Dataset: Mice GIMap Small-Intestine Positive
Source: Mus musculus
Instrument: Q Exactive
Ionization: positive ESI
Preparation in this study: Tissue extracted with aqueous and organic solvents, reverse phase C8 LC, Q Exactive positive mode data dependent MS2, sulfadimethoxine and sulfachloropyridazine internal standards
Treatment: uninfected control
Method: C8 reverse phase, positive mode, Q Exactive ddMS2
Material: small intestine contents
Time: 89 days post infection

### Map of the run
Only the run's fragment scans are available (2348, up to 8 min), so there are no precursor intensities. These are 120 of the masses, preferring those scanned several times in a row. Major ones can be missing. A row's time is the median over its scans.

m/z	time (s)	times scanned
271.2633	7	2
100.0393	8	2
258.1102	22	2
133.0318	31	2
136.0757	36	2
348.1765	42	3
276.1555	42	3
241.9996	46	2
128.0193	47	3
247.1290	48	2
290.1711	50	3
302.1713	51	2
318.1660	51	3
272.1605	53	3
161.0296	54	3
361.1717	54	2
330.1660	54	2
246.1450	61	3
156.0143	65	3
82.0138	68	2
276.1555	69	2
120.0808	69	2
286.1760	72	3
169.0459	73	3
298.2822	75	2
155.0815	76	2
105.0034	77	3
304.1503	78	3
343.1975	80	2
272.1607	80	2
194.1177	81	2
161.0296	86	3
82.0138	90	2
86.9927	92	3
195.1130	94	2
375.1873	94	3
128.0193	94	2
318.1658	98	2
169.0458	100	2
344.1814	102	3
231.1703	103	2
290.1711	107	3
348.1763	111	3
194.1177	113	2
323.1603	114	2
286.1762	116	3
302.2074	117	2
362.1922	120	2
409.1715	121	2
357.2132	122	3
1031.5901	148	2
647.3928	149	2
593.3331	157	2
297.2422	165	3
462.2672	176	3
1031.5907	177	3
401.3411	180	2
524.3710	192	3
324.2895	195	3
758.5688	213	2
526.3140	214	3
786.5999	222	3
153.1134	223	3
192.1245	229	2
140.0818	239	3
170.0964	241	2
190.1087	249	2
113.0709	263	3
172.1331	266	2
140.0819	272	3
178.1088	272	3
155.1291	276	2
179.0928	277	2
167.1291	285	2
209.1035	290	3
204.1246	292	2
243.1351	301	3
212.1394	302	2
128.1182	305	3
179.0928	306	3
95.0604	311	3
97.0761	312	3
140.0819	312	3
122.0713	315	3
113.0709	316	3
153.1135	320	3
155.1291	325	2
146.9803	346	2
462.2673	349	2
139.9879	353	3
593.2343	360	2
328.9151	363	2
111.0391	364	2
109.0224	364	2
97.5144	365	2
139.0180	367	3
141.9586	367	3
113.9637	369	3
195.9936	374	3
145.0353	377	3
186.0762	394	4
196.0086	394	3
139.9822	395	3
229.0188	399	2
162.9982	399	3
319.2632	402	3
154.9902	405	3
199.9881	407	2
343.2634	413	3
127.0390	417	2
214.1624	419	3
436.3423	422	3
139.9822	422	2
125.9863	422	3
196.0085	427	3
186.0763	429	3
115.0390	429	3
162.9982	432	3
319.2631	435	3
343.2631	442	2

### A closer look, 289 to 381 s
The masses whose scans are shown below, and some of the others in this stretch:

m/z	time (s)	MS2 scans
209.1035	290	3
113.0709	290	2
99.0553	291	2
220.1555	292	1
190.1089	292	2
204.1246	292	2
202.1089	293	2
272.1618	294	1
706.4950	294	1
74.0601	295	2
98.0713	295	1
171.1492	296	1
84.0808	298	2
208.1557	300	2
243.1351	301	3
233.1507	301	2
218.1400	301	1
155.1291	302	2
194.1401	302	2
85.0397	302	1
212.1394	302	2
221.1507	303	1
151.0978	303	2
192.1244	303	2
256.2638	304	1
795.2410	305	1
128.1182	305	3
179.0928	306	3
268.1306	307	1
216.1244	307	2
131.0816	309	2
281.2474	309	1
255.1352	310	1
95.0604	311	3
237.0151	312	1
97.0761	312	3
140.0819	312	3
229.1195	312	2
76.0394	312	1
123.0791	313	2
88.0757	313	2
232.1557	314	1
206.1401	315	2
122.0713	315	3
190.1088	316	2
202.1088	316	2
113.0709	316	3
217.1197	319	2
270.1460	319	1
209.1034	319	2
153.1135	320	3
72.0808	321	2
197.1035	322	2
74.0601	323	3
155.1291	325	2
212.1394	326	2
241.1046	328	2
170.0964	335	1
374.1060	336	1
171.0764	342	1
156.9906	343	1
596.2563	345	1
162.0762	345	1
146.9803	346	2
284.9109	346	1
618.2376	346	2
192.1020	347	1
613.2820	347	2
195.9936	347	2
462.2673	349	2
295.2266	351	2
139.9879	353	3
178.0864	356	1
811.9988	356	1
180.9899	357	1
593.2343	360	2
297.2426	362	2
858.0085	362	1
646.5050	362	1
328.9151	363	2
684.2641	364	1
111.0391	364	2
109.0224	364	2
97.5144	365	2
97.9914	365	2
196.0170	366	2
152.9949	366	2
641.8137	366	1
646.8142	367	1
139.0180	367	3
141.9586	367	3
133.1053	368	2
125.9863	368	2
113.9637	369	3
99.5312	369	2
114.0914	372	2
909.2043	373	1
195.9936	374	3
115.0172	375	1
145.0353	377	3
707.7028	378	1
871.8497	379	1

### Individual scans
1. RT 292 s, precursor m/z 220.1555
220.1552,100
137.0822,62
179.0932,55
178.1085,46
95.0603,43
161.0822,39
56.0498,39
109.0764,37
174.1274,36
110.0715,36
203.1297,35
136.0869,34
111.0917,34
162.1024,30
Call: Ion formula probably C11H18N5+.
Peak formulas, by exact mass:
  220.1552 = precursor
  203.1297 = C11H15N4+
  178.1085 = C8H12N5+
  162.1024 = C9H12N3+
  161.0822 = C8H9N4+
  137.0822 = C6H9N4+
  136.0869 = C7H10N3+
  111.0917 = C6H11N2+
  110.0715 = C5H8N3+
  109.0764 = C6H9N2+
  95.0603 = C5H7N2+
  56.0498 = C3H6N+

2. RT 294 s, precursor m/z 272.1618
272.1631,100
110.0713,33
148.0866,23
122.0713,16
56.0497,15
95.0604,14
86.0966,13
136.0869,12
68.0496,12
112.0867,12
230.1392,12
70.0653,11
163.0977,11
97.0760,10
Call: Tentative formulas, best first: C13H18N7+, score 0.34. Fragments with one fitting formula: 163.0977 C8H11N4+, 136.0869 C7H10N3+, 122.0713 C6H8N3+, 112.0867 C5H10N3+, 110.0713 C5H8N3+, 97.0760 C5H9N2+, 95.0604 C5H7N2+, 86.0966 C5H12N+, 70.0653 C4H8N+, 68.0496 C4H6N+, 56.0497 C3H6N+. Commonly read as 110.0713 (histidine immonium), 86.0966 (leucine or isoleucine immonium), 70.0653 (proline immonium), though other structures fit.

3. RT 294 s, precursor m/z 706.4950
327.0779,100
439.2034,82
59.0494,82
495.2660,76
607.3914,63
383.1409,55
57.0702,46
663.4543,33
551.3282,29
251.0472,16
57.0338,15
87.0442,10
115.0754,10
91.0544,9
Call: Fragments with one fitting formula: 115.0754 C6H11O2+, 91.0544 C7H7+, 87.0442 C4H7O2+, 59.0494 C3H7O+, 57.0702 C4H9+, 57.0338 C3H5O+.

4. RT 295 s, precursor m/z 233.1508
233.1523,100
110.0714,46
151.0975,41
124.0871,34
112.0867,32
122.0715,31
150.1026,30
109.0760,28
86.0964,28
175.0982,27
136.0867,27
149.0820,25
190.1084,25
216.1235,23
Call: The ion is C11H17N6+. A better scan would help confirm this.
Peak formulas, by exact mass:
  233.1523 = precursor
  216.1235 = C11H14N5+
  190.1084 = C9H12N5+
  175.0982 = C9H11N4+
  151.0975 = C7H11N4+
  150.1026 = C8H12N3+
  149.0820 = C7H9N4+
  136.0867 = C7H10N3+
  124.0871 = C6H10N3+
  122.0715 = C6H8N3+
  112.0867 = C5H10N3+
  110.0714 = C5H8N3+
  109.0760 = C6H9N2+
  86.0964 = C5H12N+

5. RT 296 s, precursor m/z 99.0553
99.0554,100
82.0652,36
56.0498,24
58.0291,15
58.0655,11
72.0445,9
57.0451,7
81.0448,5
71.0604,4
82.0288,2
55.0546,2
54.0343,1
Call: The ion is C4H7N2O+.
Peak formulas, by exact mass:
  99.0554 = precursor
  82.0288 = C4H4NO+
  81.0448 = C4H5N2+
  72.0445 = C3H6NO+
  71.0604 = C3H7N2+
  58.0291 = C2H4NO+
  57.0451 = C2H5N2+
  56.0498 = C3H6N+

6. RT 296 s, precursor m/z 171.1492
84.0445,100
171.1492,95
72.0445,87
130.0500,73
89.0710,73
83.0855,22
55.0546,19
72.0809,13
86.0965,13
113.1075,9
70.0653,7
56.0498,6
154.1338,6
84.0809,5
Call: Ion formula probably C9H19N2O+.
Peak formulas, by exact mass:
  171.1492 = precursor
  113.1075 = C6H13N2+
  89.0710 = C3H9N2O+
  86.0965 = C5H12N+
  84.0809 = C5H10N+
  84.0445 = C4H6NO+
  83.0855 = C6H11+
  72.0809 = C4H10N+
  72.0445 = C3H6NO+
  70.0653 = C4H8N+
  56.0498 = C3H6N+
  55.0546 = C4H7+

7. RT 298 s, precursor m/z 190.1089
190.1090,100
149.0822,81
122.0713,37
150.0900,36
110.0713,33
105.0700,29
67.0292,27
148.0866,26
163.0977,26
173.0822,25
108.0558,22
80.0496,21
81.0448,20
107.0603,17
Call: Ion formula probably C9H12N5+. A better scan would help confirm this.
Peak formulas, by exact mass:
  190.1090 = precursor
  173.0822 = C9H9N4+
  163.0977 = C8H11N4+
  150.0900 = C7H10N4+•
  149.0822 = C7H9N4+
  148.0866 = C8H10N3+
  122.0713 = C6H8N3+
  110.0713 = C5H8N3+
  108.0558 = C5H6N3+
  107.0603 = C6H7N2+
  81.0448 = C4H5N2+
  80.0496 = C5H6N+
  67.0292 = C3H3N2+

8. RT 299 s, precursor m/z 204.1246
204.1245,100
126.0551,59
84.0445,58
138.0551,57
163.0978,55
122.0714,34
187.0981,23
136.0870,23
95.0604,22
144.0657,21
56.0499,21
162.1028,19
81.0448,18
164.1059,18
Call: Ion formula probably C10H14N5+. A better scan would help confirm this.
Peak formulas, by exact mass:
  204.1245 = precursor
  187.0981 = C10H11N4+
  164.1059 = C8H12N4+•
  163.0978 = C8H11N4+
  162.1028 = C9H12N3+
  136.0870 = C7H10N3+
  122.0714 = C6H8N3+
  95.0604 = C5H7N2+
  81.0448 = C4H5N2+
  56.0499 = C3H6N+

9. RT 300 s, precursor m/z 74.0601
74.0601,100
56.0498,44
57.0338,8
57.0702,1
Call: [M+H]+ of C3H7NO; best candidate, uncertain: Aminoacetone, CC(=O)CN.
Peak formulas, by exact mass:
  74.0601 = precursor
  57.0338 = C3H5O+
  56.0498 = C3H6N+
Structure candidates for C3H7NO [M+H]+, most likely first:
  0.52 Aminoacetone, CC(=O)CN
  0.48 something else

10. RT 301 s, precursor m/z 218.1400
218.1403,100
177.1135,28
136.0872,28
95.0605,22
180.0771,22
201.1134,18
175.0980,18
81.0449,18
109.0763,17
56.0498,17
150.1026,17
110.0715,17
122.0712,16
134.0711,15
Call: The ion is C11H16N5+. A better scan would help confirm this.
Peak formulas, by exact mass:
  218.1403 = precursor
  201.1134 = C11H13N4+
  175.0980 = C9H11N4+
  150.1026 = C8H12N3+
  136.0872 = C7H10N3+
  134.0711 = C7H8N3+
  122.0712 = C6H8N3+
  110.0715 = C5H8N3+
  109.0763 = C6H9N2+
  95.0605 = C5H7N2+
  81.0449 = C4H5N2+
  56.0498 = C3H6N+

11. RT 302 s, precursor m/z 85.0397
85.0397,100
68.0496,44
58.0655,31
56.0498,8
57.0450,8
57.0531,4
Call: Ion C3H5N2O+, likely [M+H]+ of C3H4N2O; structure open.

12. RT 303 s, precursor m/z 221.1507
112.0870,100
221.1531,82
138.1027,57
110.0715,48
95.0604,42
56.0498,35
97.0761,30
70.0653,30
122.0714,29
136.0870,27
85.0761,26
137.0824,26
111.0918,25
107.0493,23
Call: Tentative formulas, best first: C10H17N6+, score 0.60. If C10H17N6+: fragment formulas: 138.1027 C7H12N3+, 137.0824 C6H9N4+, 136.0870 C7H10N3+, 122.0714 C6H8N3+, 112.0870 C5H10N3+, 111.0918 C6H11N2+, 110.0715 C5H8N3+, 97.0761 C5H9N2+, 95.0604 C5H7N2+, 85.0761 C4H9N2+, 70.0653 C4H8N+, 56.0498 C3H6N+.

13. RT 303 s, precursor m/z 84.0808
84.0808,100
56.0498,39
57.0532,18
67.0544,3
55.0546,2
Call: Ion C5H10N+, likely [M+H]+ of C5H9N; structure open.
Peak formulas, by exact mass:
  84.0808 = precursor
  67.0544 = C5H7+
  56.0498 = C3H6N+
  55.0546 = C4H7+

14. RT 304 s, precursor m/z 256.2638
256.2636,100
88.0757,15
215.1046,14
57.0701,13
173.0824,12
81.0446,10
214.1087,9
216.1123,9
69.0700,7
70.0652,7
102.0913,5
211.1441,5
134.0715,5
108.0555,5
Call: Ion C16H34NO+, likely [M+H]+ of C16H33NO; structure open.

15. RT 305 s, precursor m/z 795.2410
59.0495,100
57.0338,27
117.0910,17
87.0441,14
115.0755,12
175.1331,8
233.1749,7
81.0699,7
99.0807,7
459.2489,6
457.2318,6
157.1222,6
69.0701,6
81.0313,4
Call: Fragments with one fitting formula: 157.1222 C9H17O2+, 117.0910 C6H13O2+, 115.0755 C6H11O2+, 99.0807 C6H11O+, 87.0441 C4H7O2+, 81.0699 C6H9+, 69.0701 C5H9+, 59.0495 C3H7O+, 57.0338 C3H5O+.

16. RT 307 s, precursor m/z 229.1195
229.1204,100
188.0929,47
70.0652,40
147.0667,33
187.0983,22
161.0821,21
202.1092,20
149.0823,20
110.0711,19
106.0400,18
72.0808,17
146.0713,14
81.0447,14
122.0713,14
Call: Ion formula probably C11H13N6+.
Peak formulas, by exact mass:
  229.1204 = precursor
  202.1092 = C10H12N5+
  188.0929 = C9H10N5+
  187.0983 = C10H11N4+
  161.0821 = C8H9N4+
  149.0823 = C7H9N4+
  147.0667 = C7H7N4+
  146.0713 = C8H8N3+
  122.0713 = C6H8N3+
  110.0711 = C5H8N3+
  106.0400 = C5H4N3+
  81.0447 = C4H5N2+
  70.0652 = C4H8N+

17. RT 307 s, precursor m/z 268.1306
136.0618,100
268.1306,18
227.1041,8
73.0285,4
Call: Tentative formulas, best first: C13H14N7+, score 0.30. Fragments with one fitting formula: 136.0618 C5H6N5+. Commonly read as 136.0618 (protonated adenine), though other structures fit.

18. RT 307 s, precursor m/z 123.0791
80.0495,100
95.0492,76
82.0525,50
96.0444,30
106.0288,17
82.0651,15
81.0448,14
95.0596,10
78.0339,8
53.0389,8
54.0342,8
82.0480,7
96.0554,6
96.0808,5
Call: Fragments with one fitting formula: 95.0492 C6H7O+, 82.0651 C5H8N+, 81.0448 C4H5N2+, 80.0495 C5H6N+, 78.0339 C5H4N+, 54.0342 C3H4N+, 53.0389 C4H5+.

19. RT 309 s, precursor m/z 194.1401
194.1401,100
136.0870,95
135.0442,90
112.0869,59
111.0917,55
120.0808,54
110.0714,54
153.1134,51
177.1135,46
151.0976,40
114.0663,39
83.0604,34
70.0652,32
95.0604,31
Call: Ion formula probably C9H16N5+.
Peak formulas, by exact mass:
  194.1401 = precursor
  153.1134 = C7H13N4+
  151.0976 = C7H11N4+
  136.0870 = C7H10N3+
  112.0869 = C5H10N3+
  111.0917 = C6H11N2+
  110.0714 = C5H8N3+
  95.0604 = C5H7N2+
  83.0604 = C4H7N2+
  70.0652 = C4H8N+

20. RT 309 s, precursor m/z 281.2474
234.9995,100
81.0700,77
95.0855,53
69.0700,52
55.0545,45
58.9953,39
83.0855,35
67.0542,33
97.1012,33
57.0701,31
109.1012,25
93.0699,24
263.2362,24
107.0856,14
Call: Precursor loses H2O to 263.2362. Fragments with one fitting formula: 109.1012 C8H13+, 107.0856 C8H11+, 97.1012 C7H13+, 95.0855 C7H11+, 93.0699 C7H9+, 83.0855 C6H11+, 81.0700 C6H9+, 69.0700 C5H9+, 67.0542 C5H7+, 57.0701 C4H9+, 55.0545 C4H7+.

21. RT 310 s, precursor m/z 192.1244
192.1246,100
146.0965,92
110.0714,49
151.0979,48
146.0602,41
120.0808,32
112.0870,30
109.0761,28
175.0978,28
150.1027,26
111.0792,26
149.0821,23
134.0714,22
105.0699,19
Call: Ion formula probably C9H14N5+.
Peak formulas, by exact mass:
  192.1246 = precursor
  175.0978 = C9H11N4+
  151.0979 = C7H11N4+
  150.1027 = C8H12N3+
  149.0821 = C7H9N4+
  134.0714 = C7H8N3+
  112.0870 = C5H10N3+
  110.0714 = C5H8N3+
  109.0761 = C6H9N2+

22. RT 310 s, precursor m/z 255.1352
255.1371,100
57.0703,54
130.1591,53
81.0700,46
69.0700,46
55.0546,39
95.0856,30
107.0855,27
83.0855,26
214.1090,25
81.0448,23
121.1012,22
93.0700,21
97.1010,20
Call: Fragments with one fitting formula: 121.1012 C9H13+, 107.0855 C8H11+, 97.1010 C7H13+, 95.0856 C7H11+, 93.0700 C7H9+, 83.0855 C6H11+, 81.0700 C6H9+, 81.0448 C4H5N2+, 69.0700 C5H9+, 57.0703 C4H9+, 55.0546 C4H7+.

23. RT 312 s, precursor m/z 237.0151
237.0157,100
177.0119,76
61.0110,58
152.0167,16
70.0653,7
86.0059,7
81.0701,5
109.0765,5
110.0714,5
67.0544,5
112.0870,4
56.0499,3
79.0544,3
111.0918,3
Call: [M+H]+ of C10H8N2OS2; best candidate, uncertain: 2-(4,5-dihydro-1,3-thiazol-2-yl)-1,3-benzothiazol-6-ol, Oc1ccc2nc(C3=NCCS3)sc2c1. Likely class: Benzothiazoles.
Peak formulas, by exact mass:
  237.0157 = precursor
  177.0119 = C8H5N2OS+
  152.0167 = C7H6NOS+
  86.0059 = C3H4NS+
  61.0110 = C2H5S+
Structure candidates for C10H8N2OS2 [M+H]+, most likely first:
  0.51 2-(4,5-dihydro-1,3-thiazol-2-yl)-1,3-benzothiazol-6-ol, Oc1ccc2nc(C3=NCCS3)sc2c1
  0.49 something else

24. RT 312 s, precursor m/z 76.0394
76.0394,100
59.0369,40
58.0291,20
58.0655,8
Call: Ion C2H6NO2+, likely [M+H]+ of C2H5NO2; structure open.
Peak formulas, by exact mass:
  76.0394 = precursor
  58.0291 = C2H4NO+
Structure candidates for C2H5NO2 [M+H]+, most likely first:
  0.22 aci-nitroethane, CC=[N+]([O-])O
  0.11 Acetohydroxamic acid, CC(=O)NO
  0.04 N-hydroxy-N-methylformamide, CN(O)C=O
  0.03 N-methoxymethanimine oxide, C=[N+]([O-])OC
  0.60 something else

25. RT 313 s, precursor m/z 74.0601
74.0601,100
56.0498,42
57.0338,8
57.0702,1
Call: [M+H]+ of C3H7NO; best candidate, uncertain: Aminoacetone, CC(=O)CN.
Peak formulas, by exact mass:
  74.0601 = precursor
  57.0338 = C3H5O+
  56.0498 = C3H6N+
Structure candidates for C3H7NO [M+H]+, most likely first:
  0.52 Aminoacetone, CC(=O)CN
  0.48 something else

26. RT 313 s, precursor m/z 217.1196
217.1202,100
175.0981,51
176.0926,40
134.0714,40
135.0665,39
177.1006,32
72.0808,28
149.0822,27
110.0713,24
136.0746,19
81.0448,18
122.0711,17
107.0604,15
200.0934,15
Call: Ion formula probably C10H13N6+.
Peak formulas, by exact mass:
  217.1202 = precursor
  200.0934 = C10H10N5+
  177.1006 = C8H11N5+•
  176.0926 = C8H10N5+
  175.0981 = C9H11N4+
  149.0822 = C7H9N4+
  136.0746 = C6H8N4+•
  135.0665 = C6H7N4+
  134.0714 = C7H8N3+
  122.0711 = C6H8N3+
  110.0713 = C5H8N3+
  107.0604 = C6H7N2+
  81.0448 = C4H5N2+
  72.0808 = C4H10N+

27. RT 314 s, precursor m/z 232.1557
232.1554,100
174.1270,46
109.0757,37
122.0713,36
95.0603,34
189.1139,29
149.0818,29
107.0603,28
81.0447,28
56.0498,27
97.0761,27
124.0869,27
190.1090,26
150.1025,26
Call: Precursor loses C3H6 to 190.1090. Fragments with one fitting formula: 150.1025 C8H12N3+, 149.0818 C7H9N4+, 124.0869 C6H10N3+, 122.0713 C6H8N3+, 109.0757 C6H9N2+, 107.0603 C6H7N2+, 97.0761 C5H9N2+, 95.0603 C5H7N2+, 81.0447 C4H5N2+, 56.0498 C3H6N+.

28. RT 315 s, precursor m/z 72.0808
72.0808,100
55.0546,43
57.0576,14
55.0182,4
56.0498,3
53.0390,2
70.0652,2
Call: The ion is C4H10N+.
Peak formulas, by exact mass:
  72.0808 = precursor
  56.0498 = C3H6N+
  55.0546 = C4H7+

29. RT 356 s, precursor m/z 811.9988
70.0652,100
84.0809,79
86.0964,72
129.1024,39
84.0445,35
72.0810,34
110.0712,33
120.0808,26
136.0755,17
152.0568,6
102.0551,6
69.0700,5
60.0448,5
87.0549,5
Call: Fragments with one fitting formula: 136.0755 C8H10NO+, 129.1024 C6H13N2O+, 120.0808 C8H10N+, 110.0712 C5H8N3+, 102.0551 C4H8NO2+, 86.0964 C5H12N+, 84.0809 C5H10N+, 84.0445 C4H6NO+, 72.0810 C4H10N+, 70.0652 C4H8N+, 69.0700 C5H9+, 60.0448 C2H6NO+. Commonly read as 136.0755 (tyrosine immonium), 120.0808 (phenylalanine immonium), 110.0712 (histidine immonium), though other structures fit.

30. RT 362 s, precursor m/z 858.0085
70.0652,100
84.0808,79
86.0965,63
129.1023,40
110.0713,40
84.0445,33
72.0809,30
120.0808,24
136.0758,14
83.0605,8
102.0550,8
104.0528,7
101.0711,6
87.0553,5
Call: Fragments with one fitting formula: 136.0758 C8H10NO+, 129.1023 C6H13N2O+, 120.0808 C8H10N+, 110.0713 C5H8N3+, 102.0550 C4H8NO2+, 101.0711 C4H9N2O+, 87.0553 C3H7N2O+, 86.0965 C5H12N+, 84.0808 C5H10N+, 84.0445 C4H6NO+, 83.0605 C4H7N2+, 72.0809 C4H10N+, 70.0652 C4H8N+. Commonly read as 120.0808 (phenylalanine immonium), 110.0713 (histidine immonium), 86.0965 (leucine or isoleucine immonium), though other structures fit.

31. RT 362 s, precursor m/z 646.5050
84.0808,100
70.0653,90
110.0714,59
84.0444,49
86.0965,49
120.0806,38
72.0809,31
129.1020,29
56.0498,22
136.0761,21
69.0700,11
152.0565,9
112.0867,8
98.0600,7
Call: Fragments with one fitting formula: 136.0761 C8H10NO+, 129.1020 C6H13N2O+, 120.0806 C8H10N+, 112.0867 C5H10N3+, 110.0714 C5H8N3+, 98.0600 C5H8NO+, 86.0965 C5H12N+, 84.0808 C5H10N+, 84.0444 C4H6NO+, 72.0809 C4H10N+, 70.0653 C4H8N+, 69.0700 C5H9+, 56.0498 C3H6N+. Commonly read as 136.0761 (tyrosine immonium), 120.0806 (phenylalanine immonium), 110.0714 (histidine immonium), though other structures fit.

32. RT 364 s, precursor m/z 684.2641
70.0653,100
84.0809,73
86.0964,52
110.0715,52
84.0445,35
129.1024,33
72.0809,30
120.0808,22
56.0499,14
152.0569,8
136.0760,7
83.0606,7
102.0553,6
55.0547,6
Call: Fragments with one fitting formula: 136.0760 C8H10NO+, 129.1024 C6H13N2O+, 120.0808 C8H10N+, 110.0715 C5H8N3+, 102.0553 C4H8NO2+, 86.0964 C5H12N+, 84.0809 C5H10N+, 84.0445 C4H6NO+, 83.0606 C4H7N2+, 72.0809 C4H10N+, 70.0653 C4H8N+, 56.0499 C3H6N+, 55.0547 C4H7+. Commonly read as 120.0808 (phenylalanine immonium), 110.0715 (histidine immonium), 86.0964 (leucine or isoleucine immonium), though other structures fit.

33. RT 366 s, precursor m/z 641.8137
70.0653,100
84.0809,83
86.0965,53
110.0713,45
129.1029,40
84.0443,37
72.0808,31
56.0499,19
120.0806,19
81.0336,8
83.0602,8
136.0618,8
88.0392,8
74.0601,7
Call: Fragments with one fitting formula: 136.0618 C5H6N5+, 129.1029 C6H13N2O+, 120.0806 C8H10N+, 110.0713 C5H8N3+, 88.0392 C3H6NO2+, 86.0965 C5H12N+, 84.0809 C5H10N+, 84.0443 C4H6NO+, 83.0602 C4H7N2+, 81.0336 C5H5O+, 74.0601 C3H8NO+, 72.0808 C4H10N+, 70.0653 C4H8N+, 56.0499 C3H6N+. Commonly read as 120.0806 (phenylalanine immonium), 110.0713 (histidine immonium), 86.0965 (leucine or isoleucine immonium), though other structures fit.

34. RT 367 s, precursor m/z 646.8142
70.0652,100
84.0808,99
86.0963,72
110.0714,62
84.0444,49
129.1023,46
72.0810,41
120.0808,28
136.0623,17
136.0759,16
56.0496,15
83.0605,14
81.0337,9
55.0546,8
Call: Fragments with one fitting formula: 136.0759 C8H10NO+, 136.0623 C5H6N5+, 129.1023 C6H13N2O+, 120.0808 C8H10N+, 110.0714 C5H8N3+, 86.0963 C5H12N+, 84.0808 C5H10N+, 84.0444 C4H6NO+, 83.0605 C4H7N2+, 81.0337 C5H5O+, 72.0810 C4H10N+, 70.0652 C4H8N+, 56.0496 C3H6N+, 55.0546 C4H7+. Commonly read as 136.0759 (tyrosine immonium), 136.0623 (protonated adenine), 120.0808 (phenylalanine immonium), though other structures fit.

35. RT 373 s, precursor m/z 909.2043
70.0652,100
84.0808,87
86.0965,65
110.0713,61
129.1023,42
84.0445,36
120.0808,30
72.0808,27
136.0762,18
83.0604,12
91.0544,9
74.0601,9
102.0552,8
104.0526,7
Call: Fragments with one fitting formula: 136.0762 C8H10NO+, 129.1023 C6H13N2O+, 120.0808 C8H10N+, 110.0713 C5H8N3+, 102.0552 C4H8NO2+, 91.0544 C7H7+, 86.0965 C5H12N+, 84.0808 C5H10N+, 84.0445 C4H6NO+, 83.0604 C4H7N2+, 74.0601 C3H8NO+, 72.0808 C4H10N+, 70.0652 C4H8N+. Commonly read as 136.0762 (tyrosine immonium), 120.0808 (phenylalanine immonium), 110.0713 (histidine immonium), though other structures fit.

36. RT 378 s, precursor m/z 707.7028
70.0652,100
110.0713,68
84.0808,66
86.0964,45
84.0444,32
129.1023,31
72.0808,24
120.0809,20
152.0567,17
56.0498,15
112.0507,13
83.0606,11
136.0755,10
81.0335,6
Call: Fragments with one fitting formula: 136.0755 C8H10NO+, 129.1023 C6H13N2O+, 120.0809 C8H10N+, 112.0507 C4H6N3O+, 110.0713 C5H8N3+, 86.0964 C5H12N+, 84.0808 C5H10N+, 84.0444 C4H6NO+, 83.0606 C4H7N2+, 81.0335 C5H5O+, 72.0808 C4H10N+, 70.0652 C4H8N+, 56.0498 C3H6N+. Commonly read as 120.0809 (phenylalanine immonium), 110.0713 (histidine immonium), 86.0964 (leucine or isoleucine immonium), though other structures fit.

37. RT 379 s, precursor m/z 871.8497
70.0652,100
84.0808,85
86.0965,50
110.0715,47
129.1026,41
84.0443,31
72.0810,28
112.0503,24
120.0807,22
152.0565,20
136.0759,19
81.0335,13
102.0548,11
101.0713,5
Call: Fragments with one fitting formula: 136.0759 C8H10NO+, 129.1026 C6H13N2O+, 120.0807 C8H10N+, 112.0503 C4H6N3O+, 110.0715 C5H8N3+, 102.0548 C4H8NO2+, 101.0713 C4H9N2O+, 86.0965 C5H12N+, 84.0808 C5H10N+, 84.0443 C4H6NO+, 81.0335 C5H5O+, 72.0810 C4H10N+, 70.0652 C4H8N+. Commonly read as 136.0759 (tyrosine immonium), 120.0807 (phenylalanine immonium), 110.0715 (histidine immonium), though other structures fit.

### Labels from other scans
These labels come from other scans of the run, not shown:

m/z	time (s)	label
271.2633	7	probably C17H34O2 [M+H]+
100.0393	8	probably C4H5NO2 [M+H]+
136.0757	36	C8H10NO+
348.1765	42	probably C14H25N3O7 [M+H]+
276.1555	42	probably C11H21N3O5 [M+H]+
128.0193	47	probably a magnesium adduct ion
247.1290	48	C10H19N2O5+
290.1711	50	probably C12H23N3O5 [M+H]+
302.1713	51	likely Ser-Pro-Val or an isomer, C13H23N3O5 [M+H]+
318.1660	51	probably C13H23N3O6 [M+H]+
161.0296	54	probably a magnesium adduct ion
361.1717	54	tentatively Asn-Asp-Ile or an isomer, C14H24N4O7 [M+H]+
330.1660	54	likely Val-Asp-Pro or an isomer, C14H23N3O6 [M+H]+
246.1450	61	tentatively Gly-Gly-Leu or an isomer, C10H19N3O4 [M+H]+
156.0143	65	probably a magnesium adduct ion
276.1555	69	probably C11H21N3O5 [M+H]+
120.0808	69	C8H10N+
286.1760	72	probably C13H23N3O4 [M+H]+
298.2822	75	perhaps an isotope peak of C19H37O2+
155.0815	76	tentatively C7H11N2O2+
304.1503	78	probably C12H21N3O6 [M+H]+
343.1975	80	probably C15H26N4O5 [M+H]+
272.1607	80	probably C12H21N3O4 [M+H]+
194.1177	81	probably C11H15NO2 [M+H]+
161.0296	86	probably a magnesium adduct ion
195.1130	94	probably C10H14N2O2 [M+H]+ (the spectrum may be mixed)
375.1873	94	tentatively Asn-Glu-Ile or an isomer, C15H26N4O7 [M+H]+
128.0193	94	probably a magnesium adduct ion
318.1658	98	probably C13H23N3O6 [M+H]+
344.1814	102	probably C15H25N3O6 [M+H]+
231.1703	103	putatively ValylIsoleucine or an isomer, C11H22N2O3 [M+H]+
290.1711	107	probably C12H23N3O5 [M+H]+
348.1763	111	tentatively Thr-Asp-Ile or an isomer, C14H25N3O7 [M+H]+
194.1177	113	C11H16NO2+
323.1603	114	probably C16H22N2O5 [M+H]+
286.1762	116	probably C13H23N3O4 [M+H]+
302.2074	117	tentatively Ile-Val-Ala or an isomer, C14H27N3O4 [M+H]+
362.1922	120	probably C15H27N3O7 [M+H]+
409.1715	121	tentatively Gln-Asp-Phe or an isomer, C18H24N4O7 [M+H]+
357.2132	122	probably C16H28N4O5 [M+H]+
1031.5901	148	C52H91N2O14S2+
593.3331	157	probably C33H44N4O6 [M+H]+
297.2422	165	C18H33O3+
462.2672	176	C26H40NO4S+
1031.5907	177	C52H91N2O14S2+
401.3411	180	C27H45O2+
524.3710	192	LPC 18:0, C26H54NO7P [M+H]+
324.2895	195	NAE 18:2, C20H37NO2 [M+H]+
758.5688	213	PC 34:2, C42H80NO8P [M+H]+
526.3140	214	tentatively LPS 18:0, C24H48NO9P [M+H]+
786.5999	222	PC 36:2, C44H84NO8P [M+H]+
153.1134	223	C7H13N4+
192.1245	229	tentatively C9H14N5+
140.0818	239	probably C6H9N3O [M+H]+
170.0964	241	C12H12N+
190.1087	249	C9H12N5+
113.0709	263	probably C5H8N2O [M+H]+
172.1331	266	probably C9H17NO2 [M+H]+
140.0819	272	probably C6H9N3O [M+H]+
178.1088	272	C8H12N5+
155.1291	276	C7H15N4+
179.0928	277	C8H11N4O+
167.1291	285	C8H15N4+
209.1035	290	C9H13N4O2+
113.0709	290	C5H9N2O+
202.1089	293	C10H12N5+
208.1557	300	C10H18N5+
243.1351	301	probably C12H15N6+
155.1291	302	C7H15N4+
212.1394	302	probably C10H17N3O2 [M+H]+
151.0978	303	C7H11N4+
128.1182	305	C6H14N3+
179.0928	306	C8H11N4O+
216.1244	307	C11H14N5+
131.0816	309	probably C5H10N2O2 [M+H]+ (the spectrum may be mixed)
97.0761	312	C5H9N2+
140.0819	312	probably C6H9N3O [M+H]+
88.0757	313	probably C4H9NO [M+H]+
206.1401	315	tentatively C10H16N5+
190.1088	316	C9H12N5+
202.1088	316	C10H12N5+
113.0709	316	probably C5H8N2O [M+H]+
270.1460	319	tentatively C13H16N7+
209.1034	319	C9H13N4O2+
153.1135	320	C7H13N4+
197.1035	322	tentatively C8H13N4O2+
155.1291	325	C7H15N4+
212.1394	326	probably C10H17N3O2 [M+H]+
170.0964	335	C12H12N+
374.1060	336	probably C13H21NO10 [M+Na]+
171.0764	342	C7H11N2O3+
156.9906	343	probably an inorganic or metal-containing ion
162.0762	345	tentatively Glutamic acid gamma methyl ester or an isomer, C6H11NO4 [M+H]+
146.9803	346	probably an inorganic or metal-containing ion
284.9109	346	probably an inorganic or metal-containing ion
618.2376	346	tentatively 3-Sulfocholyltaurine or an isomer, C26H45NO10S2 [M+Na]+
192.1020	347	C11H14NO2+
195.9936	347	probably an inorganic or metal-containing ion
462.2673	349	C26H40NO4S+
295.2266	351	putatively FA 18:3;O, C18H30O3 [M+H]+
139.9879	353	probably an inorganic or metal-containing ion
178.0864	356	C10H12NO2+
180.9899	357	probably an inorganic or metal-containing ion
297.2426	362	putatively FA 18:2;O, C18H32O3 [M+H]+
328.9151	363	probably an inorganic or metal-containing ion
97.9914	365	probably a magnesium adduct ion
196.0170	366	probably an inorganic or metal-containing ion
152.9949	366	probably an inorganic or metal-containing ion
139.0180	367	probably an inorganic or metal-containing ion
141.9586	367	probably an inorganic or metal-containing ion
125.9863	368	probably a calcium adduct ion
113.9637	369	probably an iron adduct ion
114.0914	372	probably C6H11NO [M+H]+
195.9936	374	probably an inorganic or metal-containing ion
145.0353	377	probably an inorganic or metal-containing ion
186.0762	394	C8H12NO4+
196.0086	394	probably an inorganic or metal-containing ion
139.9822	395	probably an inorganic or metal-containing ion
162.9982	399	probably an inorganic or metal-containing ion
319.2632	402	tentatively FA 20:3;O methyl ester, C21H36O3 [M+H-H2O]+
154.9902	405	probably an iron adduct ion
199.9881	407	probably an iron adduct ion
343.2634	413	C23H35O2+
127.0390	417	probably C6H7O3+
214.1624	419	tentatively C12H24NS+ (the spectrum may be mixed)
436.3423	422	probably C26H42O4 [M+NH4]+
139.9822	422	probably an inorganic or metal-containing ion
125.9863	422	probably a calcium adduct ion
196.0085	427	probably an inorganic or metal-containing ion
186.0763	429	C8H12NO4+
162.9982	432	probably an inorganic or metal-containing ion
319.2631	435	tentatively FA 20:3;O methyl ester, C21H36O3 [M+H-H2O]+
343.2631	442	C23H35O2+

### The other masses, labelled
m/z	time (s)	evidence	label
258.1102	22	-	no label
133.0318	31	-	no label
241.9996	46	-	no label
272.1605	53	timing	probably [M+H-H2O]+ of the molecule that gives 290.1711 (C12H23N3O5)
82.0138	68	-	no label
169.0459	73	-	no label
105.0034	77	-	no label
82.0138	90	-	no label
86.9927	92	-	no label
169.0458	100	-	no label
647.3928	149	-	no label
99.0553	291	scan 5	C4H7N2O+
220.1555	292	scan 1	tentatively C11H18N5+
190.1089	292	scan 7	tentatively C9H12N5+
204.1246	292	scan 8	tentatively C10H14N5+
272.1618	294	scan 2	no label
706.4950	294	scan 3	no label
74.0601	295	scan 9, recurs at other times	tentatively Aminoacetone, C3H7NO [M+H]+ (perhaps background, or a peak's tail)
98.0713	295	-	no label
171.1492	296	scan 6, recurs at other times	tentatively C9H19N2O+ (perhaps background, or a peak's tail)
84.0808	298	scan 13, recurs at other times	probably C5H9N [M+H]+ (perhaps background, or a peak's tail)
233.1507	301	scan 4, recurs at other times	probably C11H17N6+ (perhaps background, or a peak's tail)
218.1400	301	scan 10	probably C11H16N5+
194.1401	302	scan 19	tentatively C9H16N5+
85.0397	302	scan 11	probably C3H4N2O [M+H]+
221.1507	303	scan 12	no label
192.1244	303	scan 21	tentatively C9H14N5+
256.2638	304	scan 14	probably C16H33NO [M+H]+
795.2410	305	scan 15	no label
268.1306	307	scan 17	no label
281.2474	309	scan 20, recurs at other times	no label (perhaps background, or a peak's tail)
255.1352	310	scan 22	no label
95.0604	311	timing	probably [M+H-H2O]+ of the molecule that gives 113.0709 (C5H8N2O)
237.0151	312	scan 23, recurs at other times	tentatively 2-(4,5-dihydro-1,3-thiazol-2-yl)-1,3-benzothiazol-6-ol, C10H8N2OS2 [M+H]+ (perhaps background, or a peak's tail)
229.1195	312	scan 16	tentatively C11H13N6+
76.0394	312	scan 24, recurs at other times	probably C2H5NO2 [M+H]+ (perhaps background, or a peak's tail)
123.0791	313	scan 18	no label
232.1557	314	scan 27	no label
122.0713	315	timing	probably [M+H-H2O]+ of the molecule that gives 140.0819 (C6H9N3O)
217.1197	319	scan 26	tentatively C10H13N6+
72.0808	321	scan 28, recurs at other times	C4H10N+ (perhaps background, or a peak's tail)
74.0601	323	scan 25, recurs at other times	tentatively Aminoacetone, C3H7NO [M+H]+ (perhaps background, or a peak's tail)
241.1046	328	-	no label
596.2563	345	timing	probably [M+H]+ of the molecule that gives 618.2376 (tentatively 3-Sulfocholyltaurine or an isomer)
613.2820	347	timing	probably [M+NH4]+ of the molecule that gives 618.2376 (tentatively 3-Sulfocholyltaurine or an isomer)
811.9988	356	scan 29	no label
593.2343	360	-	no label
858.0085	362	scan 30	no label
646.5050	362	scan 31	no label
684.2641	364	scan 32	no label
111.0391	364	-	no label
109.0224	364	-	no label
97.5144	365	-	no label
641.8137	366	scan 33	no label
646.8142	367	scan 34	no label
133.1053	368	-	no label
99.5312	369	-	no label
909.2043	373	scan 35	no label
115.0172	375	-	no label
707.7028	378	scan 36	no label
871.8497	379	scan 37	no label
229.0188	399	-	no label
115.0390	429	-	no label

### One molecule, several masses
- At 50 s, 2 masses probably come from one molecule, C12H23N3O5: 290.1711 [M+H]+ and 272.1605 [M+H-H2O]+.
- At 312 s, 2 masses probably come from one molecule, C6H9N3O: 140.0819 [M+H]+ and 122.0713 [M+H-H2O]+.
- At 316 s, 2 masses probably come from one molecule, C5H8N2O: 113.0709 [M+H]+ and 95.0604 [M+H-H2O]+.
- At 346 s, 3 masses probably come from one molecule, tentatively 3-Sulfocholyltaurine or an isomer (C26H45NO10S2): 618.2376 [M+Na]+, 596.2563 [M+H]+ and 613.2820 [M+NH4]+.